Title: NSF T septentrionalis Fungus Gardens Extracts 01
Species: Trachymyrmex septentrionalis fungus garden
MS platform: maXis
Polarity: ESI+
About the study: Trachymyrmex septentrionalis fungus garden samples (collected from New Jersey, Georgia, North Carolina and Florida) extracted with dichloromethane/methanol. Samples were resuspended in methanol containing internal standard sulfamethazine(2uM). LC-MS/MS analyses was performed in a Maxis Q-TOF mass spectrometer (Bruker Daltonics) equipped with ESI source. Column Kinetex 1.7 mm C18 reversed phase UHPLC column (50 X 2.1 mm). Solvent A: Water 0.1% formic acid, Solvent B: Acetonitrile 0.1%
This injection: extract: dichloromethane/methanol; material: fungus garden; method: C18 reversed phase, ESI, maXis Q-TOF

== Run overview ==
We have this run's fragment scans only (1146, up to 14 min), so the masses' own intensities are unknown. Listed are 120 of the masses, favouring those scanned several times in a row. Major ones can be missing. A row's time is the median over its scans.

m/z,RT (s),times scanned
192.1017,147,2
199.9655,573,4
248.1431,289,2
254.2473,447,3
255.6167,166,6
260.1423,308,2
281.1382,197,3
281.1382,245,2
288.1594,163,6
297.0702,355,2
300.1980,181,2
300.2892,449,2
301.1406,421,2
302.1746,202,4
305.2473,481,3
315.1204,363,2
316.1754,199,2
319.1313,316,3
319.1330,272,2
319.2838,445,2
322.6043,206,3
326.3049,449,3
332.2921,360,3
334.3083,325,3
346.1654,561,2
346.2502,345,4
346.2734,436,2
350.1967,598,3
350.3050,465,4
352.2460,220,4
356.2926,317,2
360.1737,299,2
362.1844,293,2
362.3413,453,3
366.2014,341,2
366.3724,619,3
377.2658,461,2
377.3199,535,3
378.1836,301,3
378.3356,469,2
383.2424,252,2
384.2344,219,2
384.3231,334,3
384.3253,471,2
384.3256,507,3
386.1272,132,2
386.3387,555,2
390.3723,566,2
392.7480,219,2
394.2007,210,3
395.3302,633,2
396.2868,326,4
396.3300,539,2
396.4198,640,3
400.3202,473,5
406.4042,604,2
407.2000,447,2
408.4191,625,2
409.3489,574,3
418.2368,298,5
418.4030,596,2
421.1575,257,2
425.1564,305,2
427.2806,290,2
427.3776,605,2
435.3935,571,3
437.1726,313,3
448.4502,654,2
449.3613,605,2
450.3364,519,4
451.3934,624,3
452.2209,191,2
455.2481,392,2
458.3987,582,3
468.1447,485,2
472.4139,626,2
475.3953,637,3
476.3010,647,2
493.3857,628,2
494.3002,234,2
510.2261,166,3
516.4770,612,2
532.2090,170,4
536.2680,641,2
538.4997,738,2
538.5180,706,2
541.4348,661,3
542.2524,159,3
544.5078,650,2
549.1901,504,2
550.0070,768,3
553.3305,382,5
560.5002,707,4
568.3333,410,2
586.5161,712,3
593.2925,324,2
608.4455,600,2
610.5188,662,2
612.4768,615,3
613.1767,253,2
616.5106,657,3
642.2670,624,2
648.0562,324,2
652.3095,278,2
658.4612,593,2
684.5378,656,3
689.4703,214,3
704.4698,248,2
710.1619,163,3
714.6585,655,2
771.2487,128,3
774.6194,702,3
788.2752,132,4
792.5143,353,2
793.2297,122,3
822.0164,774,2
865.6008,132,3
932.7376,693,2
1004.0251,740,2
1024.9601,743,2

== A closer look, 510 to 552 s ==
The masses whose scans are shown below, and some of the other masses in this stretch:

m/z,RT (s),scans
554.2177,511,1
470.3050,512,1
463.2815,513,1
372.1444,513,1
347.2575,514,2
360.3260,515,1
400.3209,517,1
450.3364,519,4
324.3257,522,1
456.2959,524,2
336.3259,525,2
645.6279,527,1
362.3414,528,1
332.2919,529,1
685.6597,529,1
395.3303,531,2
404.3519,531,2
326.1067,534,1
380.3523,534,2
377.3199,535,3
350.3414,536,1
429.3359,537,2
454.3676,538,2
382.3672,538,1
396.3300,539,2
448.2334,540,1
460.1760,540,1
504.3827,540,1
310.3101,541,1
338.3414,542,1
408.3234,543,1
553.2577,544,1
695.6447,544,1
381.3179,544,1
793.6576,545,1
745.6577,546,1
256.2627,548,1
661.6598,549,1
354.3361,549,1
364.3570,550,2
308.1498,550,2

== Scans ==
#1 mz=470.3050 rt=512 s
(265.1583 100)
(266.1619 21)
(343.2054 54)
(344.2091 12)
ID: Tentative composition C32H40NO2+. Confidence 0.54.
Peaks: 265.1583: C19H21O+; 343.2054: C25H27O+ loss of C7H13NO

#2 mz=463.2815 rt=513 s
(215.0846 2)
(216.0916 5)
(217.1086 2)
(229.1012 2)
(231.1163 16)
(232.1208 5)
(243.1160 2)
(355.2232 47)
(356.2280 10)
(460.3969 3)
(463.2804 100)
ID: Likely formula C28H40O4 ([M+Na]+, ion C28H40NaO4+). A better scan would help confirm this. Confidence 0.70.
Peaks: 215.0846: C17H11+; 229.1012: C18H13+; 231.1163: C18H15+; 243.1160: C19H15+; 355.2232: C21H32NaO3+ loss of C7H8O; 463.2804: C28H40NaO4+ precursor
Candidates for C28H40O4 [M+Na]+, with the chance of each: Jiangxienone, CC(C)C(C)C=CC(C)C1CCC2C(=CC(=O)OC3(C)CCC=CC3=O)C(=O)CCC21C (30%); something else (70%)

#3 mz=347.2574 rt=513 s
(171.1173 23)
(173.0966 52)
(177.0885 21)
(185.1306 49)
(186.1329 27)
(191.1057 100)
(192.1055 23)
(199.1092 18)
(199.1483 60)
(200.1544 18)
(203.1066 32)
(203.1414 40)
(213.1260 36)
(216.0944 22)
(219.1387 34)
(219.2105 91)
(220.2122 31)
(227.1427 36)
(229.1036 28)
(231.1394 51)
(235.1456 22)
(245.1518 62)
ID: Composition C22H35O3+; not identified further.

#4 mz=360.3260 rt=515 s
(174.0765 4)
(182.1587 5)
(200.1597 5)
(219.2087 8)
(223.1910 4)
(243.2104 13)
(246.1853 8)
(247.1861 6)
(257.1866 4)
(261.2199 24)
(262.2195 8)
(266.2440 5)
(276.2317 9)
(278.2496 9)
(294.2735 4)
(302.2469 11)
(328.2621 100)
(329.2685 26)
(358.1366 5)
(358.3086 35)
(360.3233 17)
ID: Tentative composition C24H42NO+. A better scan would help confirm this.

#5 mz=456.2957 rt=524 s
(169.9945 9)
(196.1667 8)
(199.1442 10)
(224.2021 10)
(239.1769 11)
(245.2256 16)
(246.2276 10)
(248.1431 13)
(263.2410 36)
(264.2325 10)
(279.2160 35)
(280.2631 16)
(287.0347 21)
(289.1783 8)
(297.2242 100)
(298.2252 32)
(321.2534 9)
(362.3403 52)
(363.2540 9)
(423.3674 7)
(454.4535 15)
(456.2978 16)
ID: Tentative composition C24H42NO7+. A better scan would help confirm this.

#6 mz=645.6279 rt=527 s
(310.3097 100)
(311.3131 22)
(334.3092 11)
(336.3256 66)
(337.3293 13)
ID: Candidate ion formulas, none certain: C42H81N2O2+ 0.74. If C42H81N2O2+: fragments: 336.3256 C22H42NO+, 334.3092 C22H40NO+, 310.3097 C20H40NO+.

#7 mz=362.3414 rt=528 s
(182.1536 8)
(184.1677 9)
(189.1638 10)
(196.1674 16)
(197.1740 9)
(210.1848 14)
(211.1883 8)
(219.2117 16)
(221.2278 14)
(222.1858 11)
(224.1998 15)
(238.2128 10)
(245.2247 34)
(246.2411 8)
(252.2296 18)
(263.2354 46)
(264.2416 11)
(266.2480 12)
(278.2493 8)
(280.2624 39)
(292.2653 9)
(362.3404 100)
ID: Composition C24H44NO+; not identified further. A better scan would help confirm this.

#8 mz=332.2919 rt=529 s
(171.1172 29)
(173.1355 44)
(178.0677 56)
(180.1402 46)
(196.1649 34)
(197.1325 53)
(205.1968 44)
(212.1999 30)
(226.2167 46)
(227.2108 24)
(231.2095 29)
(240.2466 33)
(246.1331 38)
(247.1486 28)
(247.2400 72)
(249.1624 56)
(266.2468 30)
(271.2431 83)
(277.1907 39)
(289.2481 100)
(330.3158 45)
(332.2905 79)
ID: Tentative composition C20H39NNaO+. Another ion of the same compound would help confirm this.

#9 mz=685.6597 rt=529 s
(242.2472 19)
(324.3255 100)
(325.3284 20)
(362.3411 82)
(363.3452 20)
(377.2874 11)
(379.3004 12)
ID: Candidate ion formulas, none certain: C45H85N2O2+ 0.61. If C45H85N2O2+: peaks explained: 362.3411 C24H44NO+, 324.3255 C21H42NO+, 242.2472 C15H32NO+.

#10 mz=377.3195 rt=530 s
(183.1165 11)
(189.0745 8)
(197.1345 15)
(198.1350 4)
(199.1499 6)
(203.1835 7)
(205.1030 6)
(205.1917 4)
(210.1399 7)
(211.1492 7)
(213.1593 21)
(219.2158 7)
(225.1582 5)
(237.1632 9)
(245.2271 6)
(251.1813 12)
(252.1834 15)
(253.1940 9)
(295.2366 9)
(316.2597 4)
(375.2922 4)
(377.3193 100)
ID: Tentative composition C28H41+. A better scan would help confirm this.

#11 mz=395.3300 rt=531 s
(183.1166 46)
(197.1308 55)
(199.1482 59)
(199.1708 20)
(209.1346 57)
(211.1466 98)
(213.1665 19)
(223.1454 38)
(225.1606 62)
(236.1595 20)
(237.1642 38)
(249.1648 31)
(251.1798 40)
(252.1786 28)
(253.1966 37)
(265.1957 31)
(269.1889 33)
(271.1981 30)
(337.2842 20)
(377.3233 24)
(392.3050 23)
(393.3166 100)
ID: Tentative composition C28H43O+.

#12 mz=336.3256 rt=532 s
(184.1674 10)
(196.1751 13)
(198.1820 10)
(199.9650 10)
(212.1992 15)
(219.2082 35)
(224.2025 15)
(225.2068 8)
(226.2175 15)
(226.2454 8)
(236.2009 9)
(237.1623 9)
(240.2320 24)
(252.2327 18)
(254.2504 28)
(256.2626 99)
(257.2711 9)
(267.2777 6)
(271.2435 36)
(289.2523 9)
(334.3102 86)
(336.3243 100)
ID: Composition C22H42NO+; not identified further. A better scan would help confirm this.

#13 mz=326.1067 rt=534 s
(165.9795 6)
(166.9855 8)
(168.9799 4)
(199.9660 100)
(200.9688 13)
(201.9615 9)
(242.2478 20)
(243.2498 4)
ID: Tentative composition C16H24NS3+. Confidence 0.53.
Peaks: 199.9660: C7H6NS3+ loss of C9H18

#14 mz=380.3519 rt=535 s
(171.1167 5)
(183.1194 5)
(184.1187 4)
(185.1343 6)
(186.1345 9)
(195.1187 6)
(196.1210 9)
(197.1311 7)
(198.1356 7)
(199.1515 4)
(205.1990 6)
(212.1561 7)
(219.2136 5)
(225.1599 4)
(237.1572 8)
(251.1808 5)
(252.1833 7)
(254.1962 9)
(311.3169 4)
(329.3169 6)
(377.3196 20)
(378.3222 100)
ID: Tentative composition C24H46NO2+. Another ion of the same compound would help confirm this. Much of the strong signal is not assigned to this ion.

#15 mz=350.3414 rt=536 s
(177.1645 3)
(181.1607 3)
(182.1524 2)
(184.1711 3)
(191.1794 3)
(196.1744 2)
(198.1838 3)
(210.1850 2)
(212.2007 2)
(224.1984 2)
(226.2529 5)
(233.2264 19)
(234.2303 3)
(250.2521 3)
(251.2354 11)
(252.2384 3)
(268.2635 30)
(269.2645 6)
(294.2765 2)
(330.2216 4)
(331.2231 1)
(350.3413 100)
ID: Likely formula C23H43NO ([M+H]+, ion C23H44NO+). Confidence 0.83.
Peaks: 177.1645: C13H21+ loss of C10H23NO; 191.1794: C14H23+ loss of C9H21NO; 210.1850: C13H24NO+ loss of C10H20; 212.2007: C13H26NO+ loss of C10H18; 226.2529: C15H32N+ loss of C8H12O; 233.2264: C17H29+ loss of C6H15NO; 250.2521: C17H32N+ loss of C6H12O; 268.2635: C17H34NO+ loss of C6H10; 350.3413: C23H44NO+ precursor

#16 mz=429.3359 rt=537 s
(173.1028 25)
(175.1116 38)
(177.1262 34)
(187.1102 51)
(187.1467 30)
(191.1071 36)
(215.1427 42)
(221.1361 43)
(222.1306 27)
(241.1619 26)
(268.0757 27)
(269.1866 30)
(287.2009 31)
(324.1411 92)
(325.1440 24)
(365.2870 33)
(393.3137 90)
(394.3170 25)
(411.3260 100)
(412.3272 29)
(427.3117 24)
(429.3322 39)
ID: Composition C28H45O3+; not identified further.

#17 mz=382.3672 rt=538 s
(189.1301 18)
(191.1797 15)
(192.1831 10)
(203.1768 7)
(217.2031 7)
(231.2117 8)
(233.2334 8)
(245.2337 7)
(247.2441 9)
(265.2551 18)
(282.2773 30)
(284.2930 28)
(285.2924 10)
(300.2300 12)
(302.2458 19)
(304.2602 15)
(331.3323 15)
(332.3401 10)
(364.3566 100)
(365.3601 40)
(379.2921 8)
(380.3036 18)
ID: Composition C24H48NO2+; not identified further.

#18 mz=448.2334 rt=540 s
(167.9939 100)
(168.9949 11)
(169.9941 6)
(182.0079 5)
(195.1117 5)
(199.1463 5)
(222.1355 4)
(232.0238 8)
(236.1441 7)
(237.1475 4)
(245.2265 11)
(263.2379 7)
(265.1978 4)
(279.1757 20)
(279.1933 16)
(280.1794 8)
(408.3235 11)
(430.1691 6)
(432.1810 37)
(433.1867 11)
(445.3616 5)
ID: Likely formula C25H37NO2S2 ([M+H]+, ion C25H38NO2S2+). A better scan would help confirm this. Confidence 0.73.
Peaks: 167.9939: C7H6NS2+; 232.0238: C12H10NS2+; 236.1441: C17H18N+; 245.2265: C18H29+; 263.2379: C18H31O+ loss of C7H7NOS2; 265.1978: C17H29S+ loss of C8H9NO2S
Candidates for C25H37NO2S2 [M+H]+, with the chance of each: CCCCCCC(O)CC=CCCCCCCCC(=O)Sc1nc2ccccc2s1 (in silico) (14%); something else (86%)

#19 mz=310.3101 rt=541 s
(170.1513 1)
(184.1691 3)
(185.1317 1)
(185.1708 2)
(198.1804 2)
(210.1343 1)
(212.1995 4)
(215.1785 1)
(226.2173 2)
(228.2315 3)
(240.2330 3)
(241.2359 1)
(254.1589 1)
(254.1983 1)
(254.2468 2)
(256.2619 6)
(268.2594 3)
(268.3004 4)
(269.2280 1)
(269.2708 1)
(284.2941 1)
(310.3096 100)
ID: Likely formula C20H39NO ([M+H]+, ion C20H40NO+).

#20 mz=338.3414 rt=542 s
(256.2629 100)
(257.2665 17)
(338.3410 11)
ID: [M+H]+ of C22H43NO; probably N-cyclohexylhexadecanamide, CCCCCCCCCCCCCCCC(=O)NC1CCCCC1 or a near isomer. Confidence 0.74. Likely class: Fatty Acyls.
Peaks: 256.2629: C16H34NO+ loss of C6H10; 338.3410: C22H44NO+ precursor

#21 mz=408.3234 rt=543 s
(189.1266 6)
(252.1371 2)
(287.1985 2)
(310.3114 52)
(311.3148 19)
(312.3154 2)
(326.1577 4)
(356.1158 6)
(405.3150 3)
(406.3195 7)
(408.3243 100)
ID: Tentative composition C26H43NNaO+. Another ion of the same compound would help confirm this. Confidence 0.77.
Peaks: 189.1266: C13H17O+; 310.3114: C20H40NO+ loss of C6H3Na; 408.3243: C26H43NNaO+ precursor

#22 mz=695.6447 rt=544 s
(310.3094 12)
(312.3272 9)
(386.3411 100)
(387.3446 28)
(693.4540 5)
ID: Candidate ion formulas, none certain: C46H83N2O2+ 0.45.

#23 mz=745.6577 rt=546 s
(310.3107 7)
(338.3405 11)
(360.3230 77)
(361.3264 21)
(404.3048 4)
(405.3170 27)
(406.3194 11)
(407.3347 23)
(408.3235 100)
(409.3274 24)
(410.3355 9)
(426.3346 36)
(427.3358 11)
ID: Tentative composition C48H86N2NaO2+. Another ion of the same compound would help confirm this. Confidence 0.71.
Peaks: 310.3107: C20H40NO+; 338.3405: C22H44NO+; 360.3230: C22H43NNaO+; 408.3235: C26H43NNaO+

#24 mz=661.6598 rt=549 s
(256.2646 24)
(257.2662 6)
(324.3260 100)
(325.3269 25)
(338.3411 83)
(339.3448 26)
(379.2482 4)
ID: Candidate ion formulas, none certain: C43H85N2O2+ 0.39.

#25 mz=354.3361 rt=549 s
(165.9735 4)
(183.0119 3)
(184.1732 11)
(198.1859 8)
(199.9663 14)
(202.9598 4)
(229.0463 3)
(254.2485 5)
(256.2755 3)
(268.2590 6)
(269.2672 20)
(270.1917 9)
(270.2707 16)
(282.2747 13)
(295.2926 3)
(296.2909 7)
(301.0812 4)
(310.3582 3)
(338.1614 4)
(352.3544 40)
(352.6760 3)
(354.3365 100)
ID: Tentative composition C22H44NO2+.

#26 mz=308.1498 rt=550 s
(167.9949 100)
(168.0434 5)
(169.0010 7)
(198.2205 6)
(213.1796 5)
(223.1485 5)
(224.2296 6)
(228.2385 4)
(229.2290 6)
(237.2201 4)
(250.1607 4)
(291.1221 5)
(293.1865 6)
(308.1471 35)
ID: Tentative composition C17H26NS2+. A better scan would help confirm this.

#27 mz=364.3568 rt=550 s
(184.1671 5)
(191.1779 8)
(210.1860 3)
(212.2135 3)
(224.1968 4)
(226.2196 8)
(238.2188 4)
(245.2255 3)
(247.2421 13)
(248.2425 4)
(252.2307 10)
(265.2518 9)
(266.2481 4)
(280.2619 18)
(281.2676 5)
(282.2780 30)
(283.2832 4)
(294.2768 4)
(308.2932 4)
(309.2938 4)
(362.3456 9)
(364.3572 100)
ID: Tentative composition C24H46NO+. Confidence 0.84.
Peaks: 210.1860: C13H24NO+ loss of C11H22; 247.2421: C18H31+ loss of C6H15NO; 252.2307: C16H30NO+ loss of C8H16; 265.2518: C18H33O+ loss of C6H13N; 266.2481: C17H32NO+ loss of C7H14; 280.2619: C18H34NO+ loss of C6H12; 282.2780: C18H36NO+ loss of C6H10; 308.2932: C20H38NO+ loss of C4H8; 364.3572: C24H46NO+ precursor

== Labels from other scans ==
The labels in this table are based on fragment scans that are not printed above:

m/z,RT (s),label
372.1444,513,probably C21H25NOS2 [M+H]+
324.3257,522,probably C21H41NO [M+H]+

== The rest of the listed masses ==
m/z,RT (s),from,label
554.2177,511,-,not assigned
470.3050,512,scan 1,tentatively C32H40NO2+
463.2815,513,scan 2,probably C28H40O4 [M+Na]+
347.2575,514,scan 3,probably C22H35O3+
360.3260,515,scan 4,tentatively C24H42NO+
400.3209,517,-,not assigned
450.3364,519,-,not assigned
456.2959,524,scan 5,tentatively C24H42NO7+
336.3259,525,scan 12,probably C22H42NO+
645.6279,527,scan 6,not assigned
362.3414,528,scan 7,probably C24H44NO+
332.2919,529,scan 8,tentatively C20H39NNaO+
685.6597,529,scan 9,not assigned
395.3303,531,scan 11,tentatively C28H43O+
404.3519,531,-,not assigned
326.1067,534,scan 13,tentatively C16H24NS3+
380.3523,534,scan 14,tentatively C24H46NO2+ (the spectrum may be mixed)
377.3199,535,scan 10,tentatively C28H41+
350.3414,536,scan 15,probably C23H43NO [M+H]+
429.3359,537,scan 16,probably C28H45O3+
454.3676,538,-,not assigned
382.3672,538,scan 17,probably C24H48NO2+
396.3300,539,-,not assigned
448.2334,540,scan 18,probably C25H37NO2S2 [M+H]+
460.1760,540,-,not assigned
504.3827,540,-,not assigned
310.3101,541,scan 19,probably C20H39NO [M+H]+
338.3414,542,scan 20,"likely N-cyclohexylhexadecanamide or an isomer, C22H43NO [M+H]+, usually a lab contaminant"
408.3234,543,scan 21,tentatively C26H43NNaO+
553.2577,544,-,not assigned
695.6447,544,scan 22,not assigned
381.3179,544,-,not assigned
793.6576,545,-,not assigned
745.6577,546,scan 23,tentatively C48H86N2NaO2+
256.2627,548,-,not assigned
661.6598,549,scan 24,not assigned
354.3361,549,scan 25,tentatively C22H44NO2+
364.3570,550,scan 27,tentatively C24H46NO+
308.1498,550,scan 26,tentatively C17H26NS2+